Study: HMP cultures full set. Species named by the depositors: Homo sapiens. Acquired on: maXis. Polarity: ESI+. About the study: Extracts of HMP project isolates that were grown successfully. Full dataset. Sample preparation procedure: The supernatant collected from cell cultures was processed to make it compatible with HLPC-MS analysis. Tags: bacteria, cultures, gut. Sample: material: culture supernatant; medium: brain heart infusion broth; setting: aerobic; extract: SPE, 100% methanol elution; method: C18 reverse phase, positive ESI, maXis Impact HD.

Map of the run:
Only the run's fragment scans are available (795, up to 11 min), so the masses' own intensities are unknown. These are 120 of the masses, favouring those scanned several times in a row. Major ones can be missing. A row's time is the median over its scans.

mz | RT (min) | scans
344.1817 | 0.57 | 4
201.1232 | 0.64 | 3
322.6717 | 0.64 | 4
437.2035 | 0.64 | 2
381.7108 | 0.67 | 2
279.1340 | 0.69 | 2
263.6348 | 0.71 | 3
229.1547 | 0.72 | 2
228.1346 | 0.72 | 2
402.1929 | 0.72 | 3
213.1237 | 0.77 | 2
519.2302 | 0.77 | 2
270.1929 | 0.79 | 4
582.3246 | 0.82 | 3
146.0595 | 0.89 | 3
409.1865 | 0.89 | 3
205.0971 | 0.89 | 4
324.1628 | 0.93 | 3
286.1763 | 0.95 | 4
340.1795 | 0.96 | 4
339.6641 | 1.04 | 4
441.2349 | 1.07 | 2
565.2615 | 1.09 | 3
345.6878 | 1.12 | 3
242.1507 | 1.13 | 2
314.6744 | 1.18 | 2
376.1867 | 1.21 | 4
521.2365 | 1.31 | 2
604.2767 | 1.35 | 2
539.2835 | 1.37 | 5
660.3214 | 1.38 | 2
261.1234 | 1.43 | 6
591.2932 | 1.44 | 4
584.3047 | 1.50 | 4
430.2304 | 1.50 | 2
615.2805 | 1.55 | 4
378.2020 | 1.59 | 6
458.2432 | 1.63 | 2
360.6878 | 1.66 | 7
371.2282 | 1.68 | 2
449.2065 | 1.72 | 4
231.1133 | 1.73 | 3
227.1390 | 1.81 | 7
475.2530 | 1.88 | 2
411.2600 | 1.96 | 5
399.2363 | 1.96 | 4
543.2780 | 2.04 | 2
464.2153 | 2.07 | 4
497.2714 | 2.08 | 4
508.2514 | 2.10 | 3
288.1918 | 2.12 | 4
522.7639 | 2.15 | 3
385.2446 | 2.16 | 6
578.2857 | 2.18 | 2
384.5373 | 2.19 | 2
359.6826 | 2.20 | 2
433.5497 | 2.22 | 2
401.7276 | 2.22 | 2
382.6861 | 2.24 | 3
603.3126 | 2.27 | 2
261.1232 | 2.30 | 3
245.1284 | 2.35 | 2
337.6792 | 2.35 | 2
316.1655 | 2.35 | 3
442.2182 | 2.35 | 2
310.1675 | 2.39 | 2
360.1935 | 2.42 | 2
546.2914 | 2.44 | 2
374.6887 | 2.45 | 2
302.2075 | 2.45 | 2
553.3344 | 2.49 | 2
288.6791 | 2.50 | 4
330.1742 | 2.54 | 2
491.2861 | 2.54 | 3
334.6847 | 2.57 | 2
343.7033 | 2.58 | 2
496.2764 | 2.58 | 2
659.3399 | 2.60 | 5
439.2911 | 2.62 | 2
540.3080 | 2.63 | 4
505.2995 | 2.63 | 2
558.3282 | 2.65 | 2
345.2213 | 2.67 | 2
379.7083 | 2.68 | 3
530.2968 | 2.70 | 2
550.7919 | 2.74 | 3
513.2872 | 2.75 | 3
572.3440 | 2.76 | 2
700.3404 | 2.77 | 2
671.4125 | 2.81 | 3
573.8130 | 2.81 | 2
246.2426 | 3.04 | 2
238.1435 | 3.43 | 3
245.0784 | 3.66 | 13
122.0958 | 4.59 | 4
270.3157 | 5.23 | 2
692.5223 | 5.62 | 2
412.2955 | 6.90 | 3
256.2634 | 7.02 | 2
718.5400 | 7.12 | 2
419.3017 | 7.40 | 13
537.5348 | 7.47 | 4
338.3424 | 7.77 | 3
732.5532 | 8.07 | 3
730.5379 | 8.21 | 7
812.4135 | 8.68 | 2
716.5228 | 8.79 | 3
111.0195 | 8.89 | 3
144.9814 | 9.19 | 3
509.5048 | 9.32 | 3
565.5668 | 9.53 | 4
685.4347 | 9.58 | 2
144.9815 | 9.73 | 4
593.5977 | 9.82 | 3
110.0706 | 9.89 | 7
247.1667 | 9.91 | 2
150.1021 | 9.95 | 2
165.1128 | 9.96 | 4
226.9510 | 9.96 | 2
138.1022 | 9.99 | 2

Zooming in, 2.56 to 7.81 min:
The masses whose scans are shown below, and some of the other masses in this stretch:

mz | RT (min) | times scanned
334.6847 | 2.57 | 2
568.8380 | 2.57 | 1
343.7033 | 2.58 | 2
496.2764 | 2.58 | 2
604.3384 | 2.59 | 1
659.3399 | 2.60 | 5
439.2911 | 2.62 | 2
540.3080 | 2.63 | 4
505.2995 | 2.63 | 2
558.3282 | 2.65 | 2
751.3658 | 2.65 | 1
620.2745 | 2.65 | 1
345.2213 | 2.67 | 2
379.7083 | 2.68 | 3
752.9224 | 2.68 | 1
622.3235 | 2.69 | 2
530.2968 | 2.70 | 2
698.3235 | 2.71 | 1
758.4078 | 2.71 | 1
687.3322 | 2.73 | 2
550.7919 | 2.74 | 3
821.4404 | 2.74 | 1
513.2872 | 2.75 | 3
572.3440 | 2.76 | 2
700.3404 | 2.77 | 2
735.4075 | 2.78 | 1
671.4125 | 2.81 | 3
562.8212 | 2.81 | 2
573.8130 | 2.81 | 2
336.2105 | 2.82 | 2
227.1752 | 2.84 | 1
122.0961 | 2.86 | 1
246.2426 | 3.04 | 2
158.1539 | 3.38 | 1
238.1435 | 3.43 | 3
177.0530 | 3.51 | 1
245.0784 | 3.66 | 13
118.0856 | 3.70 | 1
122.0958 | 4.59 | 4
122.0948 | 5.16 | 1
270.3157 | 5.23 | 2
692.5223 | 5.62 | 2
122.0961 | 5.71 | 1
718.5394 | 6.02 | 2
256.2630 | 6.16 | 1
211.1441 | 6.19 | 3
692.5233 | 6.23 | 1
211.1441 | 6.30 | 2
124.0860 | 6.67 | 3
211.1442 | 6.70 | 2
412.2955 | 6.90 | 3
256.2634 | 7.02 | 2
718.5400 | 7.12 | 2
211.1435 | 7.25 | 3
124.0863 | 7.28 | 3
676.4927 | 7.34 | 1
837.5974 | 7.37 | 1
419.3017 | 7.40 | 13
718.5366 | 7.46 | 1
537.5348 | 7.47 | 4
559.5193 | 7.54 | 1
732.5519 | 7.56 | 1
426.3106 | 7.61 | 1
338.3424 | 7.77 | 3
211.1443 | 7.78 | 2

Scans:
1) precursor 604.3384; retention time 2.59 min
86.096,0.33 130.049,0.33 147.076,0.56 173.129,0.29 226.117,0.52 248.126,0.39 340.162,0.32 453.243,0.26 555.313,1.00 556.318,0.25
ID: Fragments with one fitting formula: 86.096 C5H12N+. Possible markers: 86.096 (leucine or isoleucine immonium). No formula scored well. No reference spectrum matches.

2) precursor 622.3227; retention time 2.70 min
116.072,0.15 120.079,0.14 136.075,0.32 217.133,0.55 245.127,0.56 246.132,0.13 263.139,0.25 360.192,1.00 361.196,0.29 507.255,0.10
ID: Tentatively CC(C)C(NC(=O)C(N)Cc1ccc(O)cc1)C(=O)N1CCCC1C(=O)NC(Cc1ccccc1)C(=O)N1CCCC1C(=O)O or a related isomer (C33H43N5O7, [M+H]+).
Ranked candidates for C33H43N5O7 [M+H]+: CC(C)C(NC(=O)C(N)Cc1ccc(O)cc1)C(=O)N1CCCC1C(=O)NC(Cc1ccccc1)C(=O)N1CCCC1C(=O)O, p=0.41; CC(C)C(N)C(=O)NC(Cc1ccc(O)cc1)C(=O)N1CCCC1C(=O)NC(Cc1ccccc1)C(=O)N1CCCC1C(=O)O (in silico), p=0.08; something else, p=0.51
Assigned peaks: 136.075 C8H10NO+; 217.133 C13H17N2O+; 245.127 C14H17N2O2+; 263.139 C14H19N2O3+; 360.192 C19H26N3O4+; 507.255 C28H35N4O5+

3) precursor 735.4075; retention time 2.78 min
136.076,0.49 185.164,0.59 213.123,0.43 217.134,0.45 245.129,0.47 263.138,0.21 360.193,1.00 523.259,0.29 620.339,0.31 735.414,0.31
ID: Tentatively CC(C)CC(N)C(=O)NC(C(=O)NC(Cc1ccc(O)cc1)C(=O)N1CCCC1C(=O)NC(Cc1ccccc1)C(=O)N1CCCC1C(=O)O)C(C)C or a related isomer (C39H54N6O8, [M+H]+). Likely class: Polypeptides.
Ranked candidates for C39H54N6O8 [M+H]+: CC(C)CC(N)C(=O)NC(C(=O)NC(Cc1ccc(O)cc1)C(=O)N1CCCC1C(=O)NC(Cc1ccccc1)C(=O)N1CCCC1C(=O)O)C(C)C, p=0.38; CCC(C)C(NC(=O)C(N)C(C)C)C(=O)NC(Cc1ccc(O)cc1)C(=O)N1CCCC1C(=O)NC(Cc1ccccc1)C(=O)N1CCCC1C(=O)O (in silico), p=0.03; something else, p=0.59
Assigned peaks: 136.076 C8H10NO+; 185.164 C10H21N2O+; 213.123 C10H17N2O3+; 217.134 C13H17N2O+; 245.129 C14H17N2O2+; 263.138 C14H19N2O3+; 620.339 C34H46N5O6+; 735.414 C39H55N6O8+ (precursor)

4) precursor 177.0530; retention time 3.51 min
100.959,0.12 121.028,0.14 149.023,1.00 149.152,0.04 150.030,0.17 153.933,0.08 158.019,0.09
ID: [M+H-H2O]+ of C10H10O4; best candidate, uncertain: Monoethyl phthalate, CCOC(=O)c1ccccc1C(=O)O. Likely class: Benzene and substituted derivatives.
Ranked candidates for C10H10O4 [M+H-H2O]+: Monoethyl phthalate, CCOC(=O)c1ccccc1C(=O)O, p=0.58; something else, p=0.42
Assigned peaks: 121.028 C7H5O2+; 149.023 C8H5O3+; 150.030 C8H6O3+•

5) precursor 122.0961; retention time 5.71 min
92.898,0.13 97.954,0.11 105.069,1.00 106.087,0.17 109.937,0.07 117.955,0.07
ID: Ion formula C8H12N+; adduct and structure open.
Assigned peaks: 105.069 C8H9+

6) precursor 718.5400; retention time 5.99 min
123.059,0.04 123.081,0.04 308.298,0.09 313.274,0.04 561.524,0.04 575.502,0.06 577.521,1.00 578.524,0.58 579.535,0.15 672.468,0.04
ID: Level 3: PE 34:1 | C39H76NO8P | [M+H]+.
Assigned peaks: 313.274 C19H37O3+; 575.502 C37H67O4+; 577.521 C37H69O4+; 578.524 C33H73NO4P+; 579.535 C37H71O4+

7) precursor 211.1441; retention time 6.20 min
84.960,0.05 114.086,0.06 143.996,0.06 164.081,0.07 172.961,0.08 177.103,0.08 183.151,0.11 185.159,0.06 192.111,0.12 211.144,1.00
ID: C11H19N2O2+; most likely C11H18N2O2 as [M+H]+. No structure assigned.

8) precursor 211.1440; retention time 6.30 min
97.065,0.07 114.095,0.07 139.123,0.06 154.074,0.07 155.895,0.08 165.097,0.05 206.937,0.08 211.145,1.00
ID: C11H19N2O2+; most likely C11H18N2O2 as [M+H]+. No structure assigned.

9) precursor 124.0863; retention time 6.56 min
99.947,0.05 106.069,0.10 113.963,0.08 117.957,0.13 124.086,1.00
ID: Best ion formula, uncertain: C6H10N3+. A better scan would help confirm this.

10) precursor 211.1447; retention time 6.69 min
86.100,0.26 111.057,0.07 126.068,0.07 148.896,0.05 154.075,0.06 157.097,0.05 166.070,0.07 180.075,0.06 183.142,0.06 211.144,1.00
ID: Ion formula C11H19N2O2+; adduct and structure open. A better scan would help confirm this.

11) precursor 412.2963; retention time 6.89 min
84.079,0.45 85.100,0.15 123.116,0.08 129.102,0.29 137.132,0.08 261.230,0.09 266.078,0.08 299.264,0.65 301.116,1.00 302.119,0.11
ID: Fragments with one fitting formula: 137.132 C10H17+, 123.116 C9H15+, 85.100 C6H13+. No formula scored well. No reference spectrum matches.

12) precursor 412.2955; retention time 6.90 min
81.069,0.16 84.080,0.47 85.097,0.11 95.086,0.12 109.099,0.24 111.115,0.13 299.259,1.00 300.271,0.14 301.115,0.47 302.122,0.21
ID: Fragments with one fitting formula: 111.115 C8H15+, 95.086 C7H11+, 84.080 C5H10N+. Possible markers: 84.080 (lysine or pipecolate immonium). No formula scored well. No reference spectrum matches.

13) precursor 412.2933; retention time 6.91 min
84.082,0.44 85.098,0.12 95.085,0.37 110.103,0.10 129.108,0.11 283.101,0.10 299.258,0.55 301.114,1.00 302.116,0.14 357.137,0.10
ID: Fragments with one fitting formula: 95.085 C7H11+, 84.082 C5H10N+. Possible markers: 84.082 (lysine or pipecolate immonium). No formula scored well. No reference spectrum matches.

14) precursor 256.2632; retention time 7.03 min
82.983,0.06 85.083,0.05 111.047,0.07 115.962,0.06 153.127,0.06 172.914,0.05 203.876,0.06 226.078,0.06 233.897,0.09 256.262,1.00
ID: Best ion formula, uncertain: C16H34NO+. A better scan would help confirm this.

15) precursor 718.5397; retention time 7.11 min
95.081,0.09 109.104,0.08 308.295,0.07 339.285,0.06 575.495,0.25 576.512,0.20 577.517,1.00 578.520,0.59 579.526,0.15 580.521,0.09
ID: phosphatidylethanolamine; PE 34:1; C39H76NO8P; [M+H]+.
Assigned peaks: 308.295 C20H38NO+; 576.512 C33H71NO4P+; 577.517 C37H69O4+

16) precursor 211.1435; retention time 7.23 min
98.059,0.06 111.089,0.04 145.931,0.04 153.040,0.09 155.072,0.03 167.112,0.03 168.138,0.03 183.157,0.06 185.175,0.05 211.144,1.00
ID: Ion formula C11H19N2O2+; adduct and structure open. A better scan would help confirm this.

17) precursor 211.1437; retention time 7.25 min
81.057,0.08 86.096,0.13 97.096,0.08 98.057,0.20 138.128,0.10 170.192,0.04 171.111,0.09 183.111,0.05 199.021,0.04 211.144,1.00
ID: C11H19N2O2+; most likely C11H18N2O2 as [M+H]+. No structure assigned.

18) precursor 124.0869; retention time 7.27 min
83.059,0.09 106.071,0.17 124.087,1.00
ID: Ion formula C6H10N3+; adduct and structure open. A better scan would help confirm this.

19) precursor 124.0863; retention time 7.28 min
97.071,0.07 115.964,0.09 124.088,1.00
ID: Best ion formula, uncertain: C6H10N3+. A better scan would help confirm this.

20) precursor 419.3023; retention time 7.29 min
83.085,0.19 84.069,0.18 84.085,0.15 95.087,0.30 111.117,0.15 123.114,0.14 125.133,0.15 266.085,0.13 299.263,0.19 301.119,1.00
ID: Fragments with one fitting formula: 125.133 C9H17+, 111.117 C8H15+, 83.085 C6H11+. No formula scored well. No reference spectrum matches.

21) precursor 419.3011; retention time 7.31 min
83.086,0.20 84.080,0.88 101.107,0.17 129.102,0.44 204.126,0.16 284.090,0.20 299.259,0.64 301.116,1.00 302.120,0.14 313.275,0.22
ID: Fragments with one fitting formula: 101.107 C5H13N2+, 84.080 C5H10N+, 83.086 C6H11+. Possible markers: 84.080 (lysine or pipecolate immonium). No formula scored well. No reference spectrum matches.

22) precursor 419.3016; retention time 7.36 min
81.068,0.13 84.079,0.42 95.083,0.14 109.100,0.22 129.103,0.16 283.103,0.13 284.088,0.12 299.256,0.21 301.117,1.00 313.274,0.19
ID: Fragments with one fitting formula: 129.103 C6H13N2O+. No formula scored well. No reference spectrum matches.

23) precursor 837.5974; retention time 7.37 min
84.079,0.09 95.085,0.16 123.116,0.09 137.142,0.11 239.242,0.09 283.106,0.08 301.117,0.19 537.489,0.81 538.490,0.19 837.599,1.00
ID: Fragments with one fitting formula: 95.085 C7H11+. No formula scored well. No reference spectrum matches.

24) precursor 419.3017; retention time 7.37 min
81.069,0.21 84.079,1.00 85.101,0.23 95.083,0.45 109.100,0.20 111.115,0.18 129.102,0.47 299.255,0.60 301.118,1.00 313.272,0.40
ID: Fragments with one fitting formula: 111.115 C8H15+, 109.100 C8H13+, 85.101 C6H13+, 84.079 C5H10N+. Possible markers: 84.079 (lysine or pipecolate immonium). No formula scored well. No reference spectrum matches.

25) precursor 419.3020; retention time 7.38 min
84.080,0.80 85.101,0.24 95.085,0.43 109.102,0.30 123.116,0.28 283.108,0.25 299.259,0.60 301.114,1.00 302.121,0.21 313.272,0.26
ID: Fragments with one fitting formula: 123.116 C9H15+, 85.101 C6H13+, 84.080 C5H10N+. Possible markers: 84.080 (lysine or pipecolate immonium). No formula scored well. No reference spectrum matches.

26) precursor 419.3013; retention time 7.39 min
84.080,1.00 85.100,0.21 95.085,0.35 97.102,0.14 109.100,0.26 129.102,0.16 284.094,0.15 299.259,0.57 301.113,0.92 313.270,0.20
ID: Fragments with one fitting formula: 97.102 C7H13+, 95.085 C7H11+, 84.080 C5H10N+. Possible markers: 84.080 (lysine or pipecolate immonium). No formula scored well. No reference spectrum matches.

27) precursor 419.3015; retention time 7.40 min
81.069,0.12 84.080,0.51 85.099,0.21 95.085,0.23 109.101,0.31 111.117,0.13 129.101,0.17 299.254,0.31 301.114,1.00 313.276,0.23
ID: Fragments with one fitting formula: 111.117 C8H15+, 109.101 C8H13+, 95.085 C7H11+, 84.080 C5H10N+. Possible markers: 84.080 (lysine or pipecolate immonium). No formula scored well. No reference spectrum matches.

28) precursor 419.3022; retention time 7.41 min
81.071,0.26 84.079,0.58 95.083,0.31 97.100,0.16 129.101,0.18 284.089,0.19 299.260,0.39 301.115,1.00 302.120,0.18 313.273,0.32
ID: Fragments with one fitting formula: 84.079 C5H10N+, 81.071 C6H9+. Possible markers: 84.079 (lysine or pipecolate immonium). No formula scored well. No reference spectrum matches.

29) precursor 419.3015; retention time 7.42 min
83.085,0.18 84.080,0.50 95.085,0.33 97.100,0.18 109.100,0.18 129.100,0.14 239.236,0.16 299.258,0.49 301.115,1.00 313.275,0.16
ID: Neutral losses: C6H12O6 to 239.236. Fragments with one fitting formula: 97.100 C7H13+, 84.080 C5H10N+, 83.085 C6H11+. Possible markers: 84.080 (lysine or pipecolate immonium). No formula scored well. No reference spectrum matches.

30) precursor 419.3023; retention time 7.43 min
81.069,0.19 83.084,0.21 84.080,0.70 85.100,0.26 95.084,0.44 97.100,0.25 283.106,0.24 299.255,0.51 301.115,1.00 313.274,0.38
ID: Fragments with one fitting formula: 97.100 C7H13+, 85.100 C6H13+, 84.080 C5H10N+, 81.069 C6H9+. Possible markers: 84.080 (lysine or pipecolate immonium). No formula scored well. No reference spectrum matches.

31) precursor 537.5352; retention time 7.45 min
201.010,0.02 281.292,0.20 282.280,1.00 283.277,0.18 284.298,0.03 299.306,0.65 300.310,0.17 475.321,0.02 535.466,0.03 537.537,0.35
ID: Tentatively N-[2-(hexadecanoylamino)ethyl]hexadecanamide, CCCCCCCCCCCCCCCC(=O)NCCNC(=O)CCCCCCCCCCCCCCC or a related isomer (C34H68N2O2, [M+H]+). Likely class: Fatty Acyls. A better scan would help confirm this.
Assigned peaks: 282.280 C18H36NO+; 299.306 C18H39N2O+; 537.537 C34H69N2O2+ (precursor)

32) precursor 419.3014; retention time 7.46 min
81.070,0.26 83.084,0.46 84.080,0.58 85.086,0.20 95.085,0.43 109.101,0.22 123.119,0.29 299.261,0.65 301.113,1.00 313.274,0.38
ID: Fragments with one fitting formula: 109.101 C8H13+, 84.080 C5H10N+, 81.070 C6H9+. Possible markers: 84.080 (lysine or pipecolate immonium). No formula scored well. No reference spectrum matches.

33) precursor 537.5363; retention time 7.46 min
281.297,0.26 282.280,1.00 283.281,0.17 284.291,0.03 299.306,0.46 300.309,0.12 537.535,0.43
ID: Tentatively N-[2-(hexadecanoylamino)ethyl]hexadecanamide, CCCCCCCCCCCCCCCC(=O)NCCNC(=O)CCCCCCCCCCCCCCC or a related isomer (C34H68N2O2, [M+H]+). Likely class: Fatty Acyls. A better scan would help confirm this.
Assigned peaks: 282.280 C18H36NO+; 299.306 C18H39N2O+; 537.535 C34H69N2O2+ (precursor)

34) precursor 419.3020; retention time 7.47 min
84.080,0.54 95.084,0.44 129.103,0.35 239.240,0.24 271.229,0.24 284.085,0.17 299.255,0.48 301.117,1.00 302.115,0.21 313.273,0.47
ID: Neutral losses: C6H12O6 to 239.240. Fragments with one fitting formula: 84.080 C5H10N+. Possible markers: 84.080 (lysine or pipecolate immonium). No formula scored well. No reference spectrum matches.

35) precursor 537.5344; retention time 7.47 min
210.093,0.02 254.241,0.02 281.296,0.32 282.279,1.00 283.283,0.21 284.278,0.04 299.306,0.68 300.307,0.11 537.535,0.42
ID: Tentatively N-[2-(hexadecanoylamino)ethyl]hexadecanamide, CCCCCCCCCCCCCCCC(=O)NCCNC(=O)CCCCCCCCCCCCCCC or a related isomer (C34H68N2O2, [M+H]+). Likely class: Fatty Acyls.
Assigned peaks: 281.296 C18H37N2+; 282.279 C18H36NO+; 299.306 C18H39N2O+; 537.535 C34H69N2O2+ (precursor)

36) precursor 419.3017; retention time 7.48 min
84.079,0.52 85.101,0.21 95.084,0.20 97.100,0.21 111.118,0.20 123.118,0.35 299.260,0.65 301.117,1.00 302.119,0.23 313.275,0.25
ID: Fragments with one fitting formula: 123.118 C9H15+, 97.100 C7H13+, 85.101 C6H13+, 84.079 C5H10N+. Possible markers: 84.079 (lysine or pipecolate immonium). No formula scored well. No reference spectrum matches.

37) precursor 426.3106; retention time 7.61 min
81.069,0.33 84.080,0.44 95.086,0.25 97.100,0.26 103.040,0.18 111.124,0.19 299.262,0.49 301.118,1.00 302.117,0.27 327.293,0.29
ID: Fragments with one fitting formula: 97.100 C7H13+, 95.086 C7H11+, 84.080 C5H10N+. Possible markers: 84.080 (lysine or pipecolate immonium). No formula scored well. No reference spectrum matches.

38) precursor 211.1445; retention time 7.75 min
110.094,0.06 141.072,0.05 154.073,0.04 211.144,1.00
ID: Ion formula C11H19N2O2+; adduct and structure open. A better scan would help confirm this.

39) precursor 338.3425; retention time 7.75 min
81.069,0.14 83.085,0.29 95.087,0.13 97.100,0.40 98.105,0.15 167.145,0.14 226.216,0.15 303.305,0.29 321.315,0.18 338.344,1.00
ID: Neutral losses: NH3 to 321.315, H2O + NH3 to 303.305. Formula candidates: C22H44NO+ 0.72. The first would be C22H43NO as [M+H]+. Under C22H44NO+: assigned ions: 321.315 C22H41O+, 303.305 C22H39+, 226.216 C14H28NO+, 97.100 C7H13+, 83.085 C6H11+, 81.069 C6H9+. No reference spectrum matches.

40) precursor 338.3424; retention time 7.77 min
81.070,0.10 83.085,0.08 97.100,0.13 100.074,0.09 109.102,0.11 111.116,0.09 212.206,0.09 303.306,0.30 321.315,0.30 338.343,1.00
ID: C22H44NO+; most likely C22H43NO as [M+H]+. No structure assigned. Likely class: Fatty Acyls.
Assigned peaks: 81.070 C6H9+; 83.085 C6H11+; 100.074 C5H10NO+; 109.102 C8H13+; 111.116 C8H15+; 303.306 C22H39+; 321.315 C22H41O+; 338.343 C22H44NO+ (precursor)

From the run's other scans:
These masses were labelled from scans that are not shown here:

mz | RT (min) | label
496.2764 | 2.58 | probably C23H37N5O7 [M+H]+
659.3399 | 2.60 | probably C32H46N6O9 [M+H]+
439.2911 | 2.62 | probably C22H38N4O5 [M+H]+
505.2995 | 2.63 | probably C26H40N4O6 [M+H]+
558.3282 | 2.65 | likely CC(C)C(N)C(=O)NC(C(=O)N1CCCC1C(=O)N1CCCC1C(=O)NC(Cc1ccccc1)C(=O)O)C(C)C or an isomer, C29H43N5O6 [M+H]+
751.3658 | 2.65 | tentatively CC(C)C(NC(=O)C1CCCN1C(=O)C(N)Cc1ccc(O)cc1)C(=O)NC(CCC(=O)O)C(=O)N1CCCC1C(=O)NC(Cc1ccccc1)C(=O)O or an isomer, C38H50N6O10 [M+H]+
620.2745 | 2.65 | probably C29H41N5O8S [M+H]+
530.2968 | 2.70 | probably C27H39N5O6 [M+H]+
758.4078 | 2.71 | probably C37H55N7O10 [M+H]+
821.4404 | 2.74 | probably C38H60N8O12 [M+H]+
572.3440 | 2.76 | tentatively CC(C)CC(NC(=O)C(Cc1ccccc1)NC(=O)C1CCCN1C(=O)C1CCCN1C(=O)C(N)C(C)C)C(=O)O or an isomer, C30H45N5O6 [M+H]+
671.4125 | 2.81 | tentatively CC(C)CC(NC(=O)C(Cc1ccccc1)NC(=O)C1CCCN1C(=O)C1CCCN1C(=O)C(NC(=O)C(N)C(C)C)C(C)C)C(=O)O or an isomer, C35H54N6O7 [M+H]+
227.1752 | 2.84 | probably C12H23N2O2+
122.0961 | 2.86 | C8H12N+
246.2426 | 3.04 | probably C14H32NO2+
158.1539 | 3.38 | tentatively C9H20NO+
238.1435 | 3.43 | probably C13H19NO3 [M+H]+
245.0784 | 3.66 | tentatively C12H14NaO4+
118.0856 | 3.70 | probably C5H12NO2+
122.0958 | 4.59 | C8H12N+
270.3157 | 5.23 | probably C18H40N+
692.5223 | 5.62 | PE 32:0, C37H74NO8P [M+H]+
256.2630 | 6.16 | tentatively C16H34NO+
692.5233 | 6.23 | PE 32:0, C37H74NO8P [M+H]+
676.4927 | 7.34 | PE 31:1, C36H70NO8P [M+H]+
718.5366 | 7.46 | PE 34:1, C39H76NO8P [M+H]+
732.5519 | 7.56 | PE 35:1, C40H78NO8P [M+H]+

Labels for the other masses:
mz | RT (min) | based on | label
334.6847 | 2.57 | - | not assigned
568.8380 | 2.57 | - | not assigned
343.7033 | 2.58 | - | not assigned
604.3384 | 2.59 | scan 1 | not assigned
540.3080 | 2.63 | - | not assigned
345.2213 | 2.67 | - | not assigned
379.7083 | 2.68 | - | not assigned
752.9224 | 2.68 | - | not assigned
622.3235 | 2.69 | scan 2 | tentatively CC(C)C(NC(=O)C(N)Cc1ccc(O)cc1)C(=O)N1CCCC1C(=O)NC(Cc1ccccc1)C(=O)N1CCCC1C(=O)O or an isomer, C33H43N5O7 [M+H]+
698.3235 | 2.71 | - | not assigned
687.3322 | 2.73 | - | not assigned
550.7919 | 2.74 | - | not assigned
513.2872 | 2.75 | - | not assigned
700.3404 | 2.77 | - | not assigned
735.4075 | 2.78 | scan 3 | tentatively CC(C)CC(N)C(=O)NC(C(=O)NC(Cc1ccc(O)cc1)C(=O)N1CCCC1C(=O)NC(Cc1ccccc1)C(=O)N1CCCC1C(=O)O)C(C)C or an isomer, C39H54N6O8 [M+H]+
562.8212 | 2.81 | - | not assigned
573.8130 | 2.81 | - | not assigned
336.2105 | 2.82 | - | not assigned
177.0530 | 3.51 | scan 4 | tentatively Monoethyl phthalate, C10H10O4 [M+H-H2O]+, usually a lab contaminant
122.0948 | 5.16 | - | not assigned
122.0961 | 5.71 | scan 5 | C8H12N+
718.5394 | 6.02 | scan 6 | PE 34:1, C39H76NO8P [M+H]+
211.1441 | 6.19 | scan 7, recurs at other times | probably C11H18N2O2 [M+H]+ (perhaps background, or a peak's tail)
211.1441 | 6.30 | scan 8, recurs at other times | probably C11H18N2O2 [M+H]+ (perhaps background, or a peak's tail)
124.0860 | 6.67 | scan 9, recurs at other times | tentatively C6H10N3+ (perhaps background, or a peak's tail)
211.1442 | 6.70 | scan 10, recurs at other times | probably C11H19N2O2+ (perhaps background, or a peak's tail)
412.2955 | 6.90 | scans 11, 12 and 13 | not assigned
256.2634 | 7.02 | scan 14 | tentatively C16H34NO+
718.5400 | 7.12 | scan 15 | PE 34:1, C39H76NO8P [M+H]+
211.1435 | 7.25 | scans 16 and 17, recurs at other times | probably C11H18N2O2 [M+H]+ (perhaps background, or a peak's tail)
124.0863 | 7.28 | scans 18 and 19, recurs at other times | probably C6H10N3+ (perhaps background, or a peak's tail)
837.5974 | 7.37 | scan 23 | not assigned
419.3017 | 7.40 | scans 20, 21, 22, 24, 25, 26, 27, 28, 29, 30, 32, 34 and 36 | not assigned
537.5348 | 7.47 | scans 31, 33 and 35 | tentatively N-[2-(hexadecanoylamino)ethyl]hexadecanamide or an isomer, C34H68N2O2 [M+H]+, usually a lab contaminant
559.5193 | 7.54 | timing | probably [M+Na]+ of the molecule that gives 537.5348 (tentatively N-[2-(hexadecanoylamino)ethyl]hexadecanamide or an isomer), usually a lab contaminant
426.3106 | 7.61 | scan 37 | not assigned
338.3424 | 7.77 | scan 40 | probably C22H43NO [M+H]+
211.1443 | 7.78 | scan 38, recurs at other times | probably C11H19N2O2+ (perhaps background, or a peak's tail)

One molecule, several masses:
- At 7.47 min, 2 masses probably come from one molecule, tentatively N-[2-(hexadecanoylamino)ethyl]hexadecanamide or an isomer (C34H68N2O2), usually a lab contaminant: 537.5348 [M+H]+ and 559.5193 [M+Na]+.